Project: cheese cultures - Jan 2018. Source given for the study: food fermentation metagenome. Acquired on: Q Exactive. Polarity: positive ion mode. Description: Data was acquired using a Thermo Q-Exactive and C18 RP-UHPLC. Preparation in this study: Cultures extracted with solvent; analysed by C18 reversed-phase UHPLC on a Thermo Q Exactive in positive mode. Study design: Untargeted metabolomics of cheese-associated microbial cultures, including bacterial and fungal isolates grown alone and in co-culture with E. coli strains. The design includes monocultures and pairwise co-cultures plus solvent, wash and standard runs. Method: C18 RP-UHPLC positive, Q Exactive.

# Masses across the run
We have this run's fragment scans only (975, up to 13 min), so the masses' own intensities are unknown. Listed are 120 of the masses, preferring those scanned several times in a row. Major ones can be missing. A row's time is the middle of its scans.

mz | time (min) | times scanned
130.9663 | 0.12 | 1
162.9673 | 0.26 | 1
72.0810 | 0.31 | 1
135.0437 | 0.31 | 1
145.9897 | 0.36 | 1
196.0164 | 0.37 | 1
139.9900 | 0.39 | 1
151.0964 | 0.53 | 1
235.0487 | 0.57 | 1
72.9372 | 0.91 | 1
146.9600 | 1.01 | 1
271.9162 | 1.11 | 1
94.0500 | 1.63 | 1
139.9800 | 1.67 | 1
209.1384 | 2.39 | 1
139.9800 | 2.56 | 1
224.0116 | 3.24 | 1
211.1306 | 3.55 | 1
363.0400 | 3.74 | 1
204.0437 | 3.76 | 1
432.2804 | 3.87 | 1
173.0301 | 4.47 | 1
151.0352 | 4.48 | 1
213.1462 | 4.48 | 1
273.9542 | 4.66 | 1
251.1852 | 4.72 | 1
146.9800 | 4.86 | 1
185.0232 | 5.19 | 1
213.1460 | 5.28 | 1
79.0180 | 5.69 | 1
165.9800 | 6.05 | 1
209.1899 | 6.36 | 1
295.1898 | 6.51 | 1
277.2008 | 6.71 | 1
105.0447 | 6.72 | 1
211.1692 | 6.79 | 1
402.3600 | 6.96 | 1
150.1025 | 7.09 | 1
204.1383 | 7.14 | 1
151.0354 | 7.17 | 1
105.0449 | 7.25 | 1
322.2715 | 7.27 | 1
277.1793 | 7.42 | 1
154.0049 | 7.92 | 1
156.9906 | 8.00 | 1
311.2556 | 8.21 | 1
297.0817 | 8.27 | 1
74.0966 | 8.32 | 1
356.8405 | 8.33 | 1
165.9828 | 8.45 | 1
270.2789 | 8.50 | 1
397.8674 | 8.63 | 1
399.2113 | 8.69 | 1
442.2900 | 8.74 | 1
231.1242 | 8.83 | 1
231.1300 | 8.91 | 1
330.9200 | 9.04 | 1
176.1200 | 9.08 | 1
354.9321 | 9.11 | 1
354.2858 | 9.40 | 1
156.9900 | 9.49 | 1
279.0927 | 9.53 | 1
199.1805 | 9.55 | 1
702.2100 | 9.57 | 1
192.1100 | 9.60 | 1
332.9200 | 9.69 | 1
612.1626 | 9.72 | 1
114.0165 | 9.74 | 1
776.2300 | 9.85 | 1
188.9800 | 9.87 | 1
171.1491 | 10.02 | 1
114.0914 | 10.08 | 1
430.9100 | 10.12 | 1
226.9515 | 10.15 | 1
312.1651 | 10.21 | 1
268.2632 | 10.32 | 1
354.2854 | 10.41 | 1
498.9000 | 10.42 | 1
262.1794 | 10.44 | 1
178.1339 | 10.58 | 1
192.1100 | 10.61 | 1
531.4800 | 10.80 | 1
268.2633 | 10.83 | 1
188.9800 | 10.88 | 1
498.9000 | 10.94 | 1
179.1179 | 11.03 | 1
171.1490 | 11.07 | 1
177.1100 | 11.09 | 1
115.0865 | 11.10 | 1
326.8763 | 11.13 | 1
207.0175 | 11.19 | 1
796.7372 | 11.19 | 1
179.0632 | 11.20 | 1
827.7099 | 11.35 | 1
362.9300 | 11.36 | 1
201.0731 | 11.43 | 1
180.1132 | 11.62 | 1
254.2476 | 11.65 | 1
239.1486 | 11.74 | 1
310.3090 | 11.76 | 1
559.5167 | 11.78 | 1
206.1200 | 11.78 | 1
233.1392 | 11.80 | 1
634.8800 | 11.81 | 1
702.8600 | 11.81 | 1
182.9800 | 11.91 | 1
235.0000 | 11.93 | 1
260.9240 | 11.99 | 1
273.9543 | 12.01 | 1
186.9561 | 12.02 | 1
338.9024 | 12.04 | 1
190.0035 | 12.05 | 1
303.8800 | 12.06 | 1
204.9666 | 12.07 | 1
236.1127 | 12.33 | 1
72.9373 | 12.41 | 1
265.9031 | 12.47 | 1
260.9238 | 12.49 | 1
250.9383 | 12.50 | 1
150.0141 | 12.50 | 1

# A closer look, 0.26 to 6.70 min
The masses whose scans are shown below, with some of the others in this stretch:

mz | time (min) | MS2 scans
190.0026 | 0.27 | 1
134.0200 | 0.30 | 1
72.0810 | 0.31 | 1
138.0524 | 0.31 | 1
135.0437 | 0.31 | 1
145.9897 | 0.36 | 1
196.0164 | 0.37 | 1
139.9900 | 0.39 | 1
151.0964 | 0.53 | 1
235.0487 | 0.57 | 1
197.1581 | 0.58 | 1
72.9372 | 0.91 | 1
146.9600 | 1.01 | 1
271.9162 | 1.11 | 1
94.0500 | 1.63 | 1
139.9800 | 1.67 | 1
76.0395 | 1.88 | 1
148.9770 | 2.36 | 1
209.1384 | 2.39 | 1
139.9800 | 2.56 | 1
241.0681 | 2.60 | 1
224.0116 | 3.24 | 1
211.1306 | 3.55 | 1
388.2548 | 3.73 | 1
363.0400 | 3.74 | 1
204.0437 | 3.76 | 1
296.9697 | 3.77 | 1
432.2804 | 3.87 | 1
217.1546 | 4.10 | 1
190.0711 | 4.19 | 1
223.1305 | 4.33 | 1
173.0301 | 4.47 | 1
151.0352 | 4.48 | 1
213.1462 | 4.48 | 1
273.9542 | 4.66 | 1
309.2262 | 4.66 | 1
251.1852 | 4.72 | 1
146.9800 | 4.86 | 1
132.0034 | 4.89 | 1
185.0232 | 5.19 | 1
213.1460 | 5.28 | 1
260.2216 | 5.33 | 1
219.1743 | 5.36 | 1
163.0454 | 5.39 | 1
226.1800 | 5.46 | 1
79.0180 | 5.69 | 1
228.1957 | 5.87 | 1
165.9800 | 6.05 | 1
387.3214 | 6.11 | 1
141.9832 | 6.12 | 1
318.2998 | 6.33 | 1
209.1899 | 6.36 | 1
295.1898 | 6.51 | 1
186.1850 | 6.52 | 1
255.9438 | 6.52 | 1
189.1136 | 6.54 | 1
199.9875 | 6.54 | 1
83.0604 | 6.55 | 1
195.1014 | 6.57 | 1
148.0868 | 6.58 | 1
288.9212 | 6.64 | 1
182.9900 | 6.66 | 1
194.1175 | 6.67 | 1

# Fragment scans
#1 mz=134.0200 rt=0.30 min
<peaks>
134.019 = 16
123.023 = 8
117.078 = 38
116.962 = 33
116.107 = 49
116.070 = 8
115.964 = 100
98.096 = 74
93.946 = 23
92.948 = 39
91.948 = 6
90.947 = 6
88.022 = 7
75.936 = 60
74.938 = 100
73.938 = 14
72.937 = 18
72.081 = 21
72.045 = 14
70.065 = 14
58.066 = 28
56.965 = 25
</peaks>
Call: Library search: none. No confident formula.

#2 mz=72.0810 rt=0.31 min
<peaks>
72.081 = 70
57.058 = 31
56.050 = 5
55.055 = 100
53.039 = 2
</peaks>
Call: Ion formula C4H10N+; adduct and structure open.
Peaks:
- 72.081: precursor
- 56.050: C3H6N+ (CH4 lost)
- 55.055: C4H7+ (NH3 lost)

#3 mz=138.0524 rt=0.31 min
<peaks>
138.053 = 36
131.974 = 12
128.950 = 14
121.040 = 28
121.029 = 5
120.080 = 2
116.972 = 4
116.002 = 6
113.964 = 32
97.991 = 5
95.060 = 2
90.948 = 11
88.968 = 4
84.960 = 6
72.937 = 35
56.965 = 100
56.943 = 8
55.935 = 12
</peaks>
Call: Likely inorganic or metal-containing ion.

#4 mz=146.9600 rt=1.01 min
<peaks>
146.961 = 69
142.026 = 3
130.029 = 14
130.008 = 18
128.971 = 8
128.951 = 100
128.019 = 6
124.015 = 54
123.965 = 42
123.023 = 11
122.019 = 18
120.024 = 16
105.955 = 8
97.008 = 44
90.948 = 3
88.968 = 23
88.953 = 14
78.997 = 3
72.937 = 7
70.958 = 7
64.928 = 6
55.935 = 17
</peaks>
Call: Likely inorganic or metal-containing ion.

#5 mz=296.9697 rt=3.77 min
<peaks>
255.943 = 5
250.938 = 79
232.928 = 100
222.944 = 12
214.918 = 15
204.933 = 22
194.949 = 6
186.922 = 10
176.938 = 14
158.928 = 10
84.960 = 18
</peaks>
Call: Likely inorganic or metal-containing ion.

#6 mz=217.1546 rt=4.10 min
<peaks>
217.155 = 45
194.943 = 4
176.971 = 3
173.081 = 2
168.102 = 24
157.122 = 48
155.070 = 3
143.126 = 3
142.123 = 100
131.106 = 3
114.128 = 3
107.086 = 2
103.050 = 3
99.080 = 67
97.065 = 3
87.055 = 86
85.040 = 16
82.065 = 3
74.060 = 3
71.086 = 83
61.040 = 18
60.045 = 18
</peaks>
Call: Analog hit: prima-1 | O=C1C2CCN(CC2)C1(CO)CO | [M+NH4]+ | delta +14.0157 | +CH2. Ion C10H21N2O3+, neutral C10H17NO3. The scaffold is a hypothesis.
Peaks:
- 217.155: precursor
- 168.102: C9H14NO2+
- 157.122: C9H17O2+ (CH4N2O lost)
- 142.123: C8H16NO+ (C2H5NO2 lost)
- 114.128: C7H16N+ (C3H5NO3 lost)
- 107.086: C8H11+
- 103.050: C3H7N2O2+ (C7H14O lost)
- 99.080: C6H11O+ (C4H10N2O2 lost)
- 97.065: C6H9O+ (C4H12N2O2 lost)
- 87.055: C3H7N2O+ (C7H14O2 lost)
- 85.040: C3H5N2O+ (C7H16O2 lost)
- 82.065: C5H8N+ (C5H13NO3 lost)
- 74.060: C3H8NO+ (C7H13NO2 lost)
- 71.086: C5H11+ (C5H10N2O3 lost)
- 60.045: C2H6NO+ (C8H15NO2 lost)

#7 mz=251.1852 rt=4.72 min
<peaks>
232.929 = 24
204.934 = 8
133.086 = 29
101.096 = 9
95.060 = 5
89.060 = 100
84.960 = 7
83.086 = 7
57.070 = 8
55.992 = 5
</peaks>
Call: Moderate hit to Tetraethyleneglycol monobutyl ether, CCCCOCCOCCOCCOCCO; C12H26O5 as [M+H]+. The formula is firmer than the structure.
Peaks:
- 133.086: C6H13O3+ (C6H14O2 lost)
- 101.096: C6H13O+ (C6H14O4 lost)
- 89.060: C4H9O2+ (C8H18O3 lost)
- 83.086: C6H11+
- 57.070: C4H9+ (C8H18O5 lost)

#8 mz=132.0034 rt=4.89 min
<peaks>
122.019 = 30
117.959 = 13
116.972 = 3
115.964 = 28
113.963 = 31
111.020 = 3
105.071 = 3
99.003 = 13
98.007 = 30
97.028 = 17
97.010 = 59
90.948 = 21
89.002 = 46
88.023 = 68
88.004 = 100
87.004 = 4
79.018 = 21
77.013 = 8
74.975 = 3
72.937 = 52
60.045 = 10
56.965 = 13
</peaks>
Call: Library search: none. No confident formula.

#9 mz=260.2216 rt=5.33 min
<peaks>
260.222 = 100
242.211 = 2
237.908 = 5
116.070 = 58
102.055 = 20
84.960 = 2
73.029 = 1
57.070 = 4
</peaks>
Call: C14H30NO3+; most likely C14H29NO3 as [M+H]+. No structure assigned.
Peaks:
- 260.222: precursor
- 116.070: C5H10NO2+ (C9H20O lost)
- 102.055: C4H8NO2+ (C10H22O lost)
- 57.070: C4H9+

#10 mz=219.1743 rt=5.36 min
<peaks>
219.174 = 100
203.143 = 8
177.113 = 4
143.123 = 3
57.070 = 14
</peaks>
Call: C15H23O+; most likely C15H22O as [M+H]+. No structure assigned.
Peaks:
- 219.174: precursor
- 203.143: C14H19O+ (CH4 lost)
- 57.070: C4H9+ (C11H14O lost)

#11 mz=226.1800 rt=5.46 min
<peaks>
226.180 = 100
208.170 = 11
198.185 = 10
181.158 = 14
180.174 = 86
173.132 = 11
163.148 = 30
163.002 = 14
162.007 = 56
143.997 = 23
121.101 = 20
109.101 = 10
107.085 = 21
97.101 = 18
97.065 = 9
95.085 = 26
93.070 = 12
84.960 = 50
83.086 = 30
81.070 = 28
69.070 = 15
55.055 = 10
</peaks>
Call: Ion formula C13H24NO2+; adduct and structure open.
Peaks:
- 226.180: precursor
- 208.170: C13H22NO+ (H2O lost)
- 198.185: C12H24NO+ (CO lost)
- 181.158: C12H21O+ (CH3NO lost)
- 180.174: C12H22N+ (CH2O2 lost)
- 173.132: C13H17+ (2 H2O + NH3 lost)
- 163.148: C12H19+ (CH5NO2 lost)
- 121.101: C9H13+ (C4H11NO2 lost)
- 109.101: C8H13+ (C5H11NO2 lost)
- 107.085: C8H11+ (C5H13NO2 lost)
- 97.101: C7H13+ (C6H11NO2 lost)
- 97.065: C6H9O+ (C7H15NO lost)
- 95.085: C7H11+ (C6H13NO2 lost)
- 93.070: C7H9+ (C6H15NO2 lost)
- 83.086: C6H11+ (C7H13NO2 lost)
- 81.070: C6H9+ (C7H15NO2 lost)
- 69.070: C5H9+ (C8H15NO2 lost)
- 55.055: C4H7+ (C9H17NO2 lost)

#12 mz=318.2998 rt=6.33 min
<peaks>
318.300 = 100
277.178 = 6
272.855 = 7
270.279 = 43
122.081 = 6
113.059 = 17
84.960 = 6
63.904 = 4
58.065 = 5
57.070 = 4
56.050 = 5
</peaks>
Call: Ion formula C18H40NO3+; adduct and structure open. Class: Organonitrogen compounds.
Peaks:
- 318.300: precursor
- 270.279: C17H36NO+ (CH4O2 lost)
- 122.081: C4H12NO3+ (C14H28 lost)
- 113.059: C6H9O2+
- 58.065: C3H8N+
- 57.070: C4H9+
- 56.050: C3H6N+
Ranked candidates for C18H40NO3 [M]+:
- CCCCCCCCCCCCCC[N+](O)(CCO)CCO (in silico), p=0.15
- CCCCCCCCCCCCCC[N+](CO)(CO)CCO (in silico), p=0.05
- something else, p=0.80

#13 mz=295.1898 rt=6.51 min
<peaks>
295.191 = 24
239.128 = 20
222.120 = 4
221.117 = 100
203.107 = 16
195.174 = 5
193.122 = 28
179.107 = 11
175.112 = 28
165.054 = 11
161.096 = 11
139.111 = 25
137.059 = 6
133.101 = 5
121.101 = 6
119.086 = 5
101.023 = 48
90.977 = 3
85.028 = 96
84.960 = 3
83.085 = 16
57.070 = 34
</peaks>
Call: C17H27O4+; most likely C17H26O4 as [M+H]+. No structure assigned.
Peaks:
- 295.191: precursor
- 239.128: C13H19O4+ (C4H8 lost)
- 221.117: C13H17O3+ (C4H10O lost)
- 195.174: C13H23O+ (C4H4O3 lost)
- 193.122: C12H17O2+ (C5H10O2 lost)
- 179.107: C11H15O2+ (C6H12O2 lost)
- 175.112: C12H15O+ (C5H12O3 lost)
- 165.054: C9H9O3+ (C8H18O lost)
- 161.096: C11H13O+ (C6H14O3 lost)
- 139.111: C9H15O+ (C8H12O3 lost)
- 137.059: C8H9O2+ (C9H18O2 lost)
- 133.101: C10H13+ (C7H14O4 lost)
- 121.101: C9H13+ (C8H14O4 lost)
- 119.086: C9H11+ (C8H16O4 lost)
- 101.023: C4H5O3+ (C13H22O lost)
- 85.028: C4H5O2+
- 83.085: C6H11+
- 57.070: C4H9+

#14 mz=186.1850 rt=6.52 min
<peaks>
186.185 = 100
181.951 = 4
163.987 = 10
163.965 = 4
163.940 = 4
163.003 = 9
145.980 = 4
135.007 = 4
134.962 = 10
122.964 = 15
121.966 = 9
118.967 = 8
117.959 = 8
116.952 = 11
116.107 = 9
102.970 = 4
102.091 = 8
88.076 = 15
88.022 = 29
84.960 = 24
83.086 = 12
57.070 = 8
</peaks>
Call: C11H24NO+; most likely C11H23NO as [M+H]+. No structure assigned.

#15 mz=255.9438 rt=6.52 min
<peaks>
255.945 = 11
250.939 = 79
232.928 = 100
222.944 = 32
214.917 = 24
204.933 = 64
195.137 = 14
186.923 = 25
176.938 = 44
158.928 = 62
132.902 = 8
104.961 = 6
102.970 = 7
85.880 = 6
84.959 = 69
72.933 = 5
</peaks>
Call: Likely inorganic or metal-containing ion.

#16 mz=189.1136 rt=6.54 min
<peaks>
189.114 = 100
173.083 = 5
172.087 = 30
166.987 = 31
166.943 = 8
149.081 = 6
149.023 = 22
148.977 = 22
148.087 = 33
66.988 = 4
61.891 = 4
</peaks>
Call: Ion formula C10H13N4+; adduct and structure open. This scan alone may not settle the call.

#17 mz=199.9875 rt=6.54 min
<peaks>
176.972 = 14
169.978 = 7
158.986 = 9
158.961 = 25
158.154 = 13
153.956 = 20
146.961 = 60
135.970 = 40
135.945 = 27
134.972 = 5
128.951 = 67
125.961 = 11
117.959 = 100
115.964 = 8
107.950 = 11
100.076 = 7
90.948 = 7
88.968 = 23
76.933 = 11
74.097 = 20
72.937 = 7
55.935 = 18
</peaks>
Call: Likely inorganic or metal-containing ion.

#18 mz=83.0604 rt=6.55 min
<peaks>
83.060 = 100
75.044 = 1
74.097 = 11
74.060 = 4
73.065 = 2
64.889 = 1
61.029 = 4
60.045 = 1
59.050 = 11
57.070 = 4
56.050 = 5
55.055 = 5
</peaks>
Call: Ion formula probably C4H7N2+.

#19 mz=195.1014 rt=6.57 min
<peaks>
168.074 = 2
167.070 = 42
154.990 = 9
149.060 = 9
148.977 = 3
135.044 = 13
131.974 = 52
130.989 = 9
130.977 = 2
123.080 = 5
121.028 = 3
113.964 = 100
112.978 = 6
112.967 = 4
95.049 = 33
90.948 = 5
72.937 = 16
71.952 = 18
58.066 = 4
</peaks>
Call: C11H15O3+; most likely C11H14O3 as [M+H]+. No structure assigned. Much of the strong signal is not assigned to this ion.

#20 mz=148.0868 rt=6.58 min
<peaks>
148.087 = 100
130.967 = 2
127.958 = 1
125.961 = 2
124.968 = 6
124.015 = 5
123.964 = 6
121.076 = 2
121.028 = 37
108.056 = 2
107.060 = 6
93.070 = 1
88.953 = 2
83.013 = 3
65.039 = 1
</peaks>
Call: Ion formula C8H10N3+; adduct and structure open. This scan alone may not settle the call.

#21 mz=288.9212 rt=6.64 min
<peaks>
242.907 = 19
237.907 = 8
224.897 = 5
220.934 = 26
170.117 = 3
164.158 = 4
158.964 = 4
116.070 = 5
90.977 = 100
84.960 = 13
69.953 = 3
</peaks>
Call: Likely inorganic or metal-containing ion.

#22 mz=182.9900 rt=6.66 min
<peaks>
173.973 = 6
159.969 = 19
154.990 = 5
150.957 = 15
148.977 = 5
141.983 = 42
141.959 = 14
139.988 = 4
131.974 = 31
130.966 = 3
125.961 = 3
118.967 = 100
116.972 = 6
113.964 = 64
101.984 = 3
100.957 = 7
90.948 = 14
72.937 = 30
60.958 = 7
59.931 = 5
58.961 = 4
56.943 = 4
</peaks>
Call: Likely inorganic or metal-containing ion.

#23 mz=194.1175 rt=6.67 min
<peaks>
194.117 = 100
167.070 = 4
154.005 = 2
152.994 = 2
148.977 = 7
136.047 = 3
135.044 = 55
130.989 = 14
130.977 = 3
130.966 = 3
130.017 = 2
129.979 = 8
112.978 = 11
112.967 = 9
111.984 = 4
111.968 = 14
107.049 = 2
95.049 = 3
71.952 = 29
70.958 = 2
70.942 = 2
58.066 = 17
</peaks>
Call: C11H16NO2+; most likely C11H16NO2 as [M]+. No structure assigned.

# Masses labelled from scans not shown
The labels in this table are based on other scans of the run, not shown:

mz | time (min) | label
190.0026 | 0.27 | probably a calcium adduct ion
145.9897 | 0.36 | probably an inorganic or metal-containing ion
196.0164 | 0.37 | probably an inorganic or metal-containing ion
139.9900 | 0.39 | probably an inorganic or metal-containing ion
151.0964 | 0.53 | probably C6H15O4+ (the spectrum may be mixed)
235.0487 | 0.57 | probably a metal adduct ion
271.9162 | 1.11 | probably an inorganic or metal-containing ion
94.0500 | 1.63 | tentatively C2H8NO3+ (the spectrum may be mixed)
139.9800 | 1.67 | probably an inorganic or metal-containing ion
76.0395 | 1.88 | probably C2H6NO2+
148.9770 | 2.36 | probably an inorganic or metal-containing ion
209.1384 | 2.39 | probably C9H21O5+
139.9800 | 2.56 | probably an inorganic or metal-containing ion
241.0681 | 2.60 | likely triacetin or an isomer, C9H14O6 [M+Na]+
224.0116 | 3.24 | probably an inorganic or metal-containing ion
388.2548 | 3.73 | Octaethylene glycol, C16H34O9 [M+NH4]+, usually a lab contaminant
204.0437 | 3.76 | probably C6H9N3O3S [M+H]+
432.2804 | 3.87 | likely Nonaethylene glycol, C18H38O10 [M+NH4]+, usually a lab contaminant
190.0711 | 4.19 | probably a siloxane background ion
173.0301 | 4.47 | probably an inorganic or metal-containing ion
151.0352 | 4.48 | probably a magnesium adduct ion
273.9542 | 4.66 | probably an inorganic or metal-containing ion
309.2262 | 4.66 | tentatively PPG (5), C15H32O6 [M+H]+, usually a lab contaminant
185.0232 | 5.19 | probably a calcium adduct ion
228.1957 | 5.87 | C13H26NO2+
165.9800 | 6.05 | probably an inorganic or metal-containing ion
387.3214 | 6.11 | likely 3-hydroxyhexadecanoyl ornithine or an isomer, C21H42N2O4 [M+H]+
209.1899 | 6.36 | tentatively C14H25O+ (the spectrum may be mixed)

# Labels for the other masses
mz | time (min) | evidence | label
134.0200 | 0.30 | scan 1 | not assigned
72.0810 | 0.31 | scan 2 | C4H10N+
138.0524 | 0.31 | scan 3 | probably an inorganic or metal-containing ion
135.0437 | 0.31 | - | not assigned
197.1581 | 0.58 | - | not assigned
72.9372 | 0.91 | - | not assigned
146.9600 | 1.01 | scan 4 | probably an inorganic or metal-containing ion
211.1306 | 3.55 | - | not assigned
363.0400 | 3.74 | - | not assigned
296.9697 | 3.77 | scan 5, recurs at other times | probably an inorganic or metal-containing ion (perhaps background, or a peak's tail)
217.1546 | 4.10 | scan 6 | probably C10H17NO3 [M+NH4]+
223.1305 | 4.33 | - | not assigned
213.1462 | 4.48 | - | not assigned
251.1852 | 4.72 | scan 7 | tentatively Tetraethyleneglycol monobutyl ether or an isomer, C12H26O5 [M+H]+, usually a lab contaminant
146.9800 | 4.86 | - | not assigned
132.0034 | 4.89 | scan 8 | not assigned
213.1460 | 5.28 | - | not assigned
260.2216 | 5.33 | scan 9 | probably C14H29NO3 [M+H]+
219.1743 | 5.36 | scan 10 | probably C15H22O [M+H]+
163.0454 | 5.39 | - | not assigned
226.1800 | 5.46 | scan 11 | C13H24NO2+
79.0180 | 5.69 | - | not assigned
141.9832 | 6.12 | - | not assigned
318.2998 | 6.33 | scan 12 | C18H40NO3+
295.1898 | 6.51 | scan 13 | probably C17H26O4 [M+H]+
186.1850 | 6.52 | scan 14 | probably C11H23NO [M+H]+
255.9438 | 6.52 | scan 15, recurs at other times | probably an inorganic or metal-containing ion (perhaps background, or a peak's tail)
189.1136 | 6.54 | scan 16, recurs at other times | probably C10H13N4+ (perhaps background, or a peak's tail)
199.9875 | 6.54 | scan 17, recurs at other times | probably an inorganic or metal-containing ion (perhaps background, or a peak's tail)
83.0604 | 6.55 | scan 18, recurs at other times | tentatively C4H7N2+ (perhaps background, or a peak's tail)
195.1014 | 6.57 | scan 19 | probably C11H14O3 [M+H]+ (the spectrum may be mixed)
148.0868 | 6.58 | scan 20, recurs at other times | probably C8H10N3+ (perhaps background, or a peak's tail)
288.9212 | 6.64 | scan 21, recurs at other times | probably an inorganic or metal-containing ion (perhaps background, or a peak's tail)
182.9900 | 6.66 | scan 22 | probably an inorganic or metal-containing ion
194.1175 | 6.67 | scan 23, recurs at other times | probably C11H16NO2 [M]+ (perhaps background, or a peak's tail)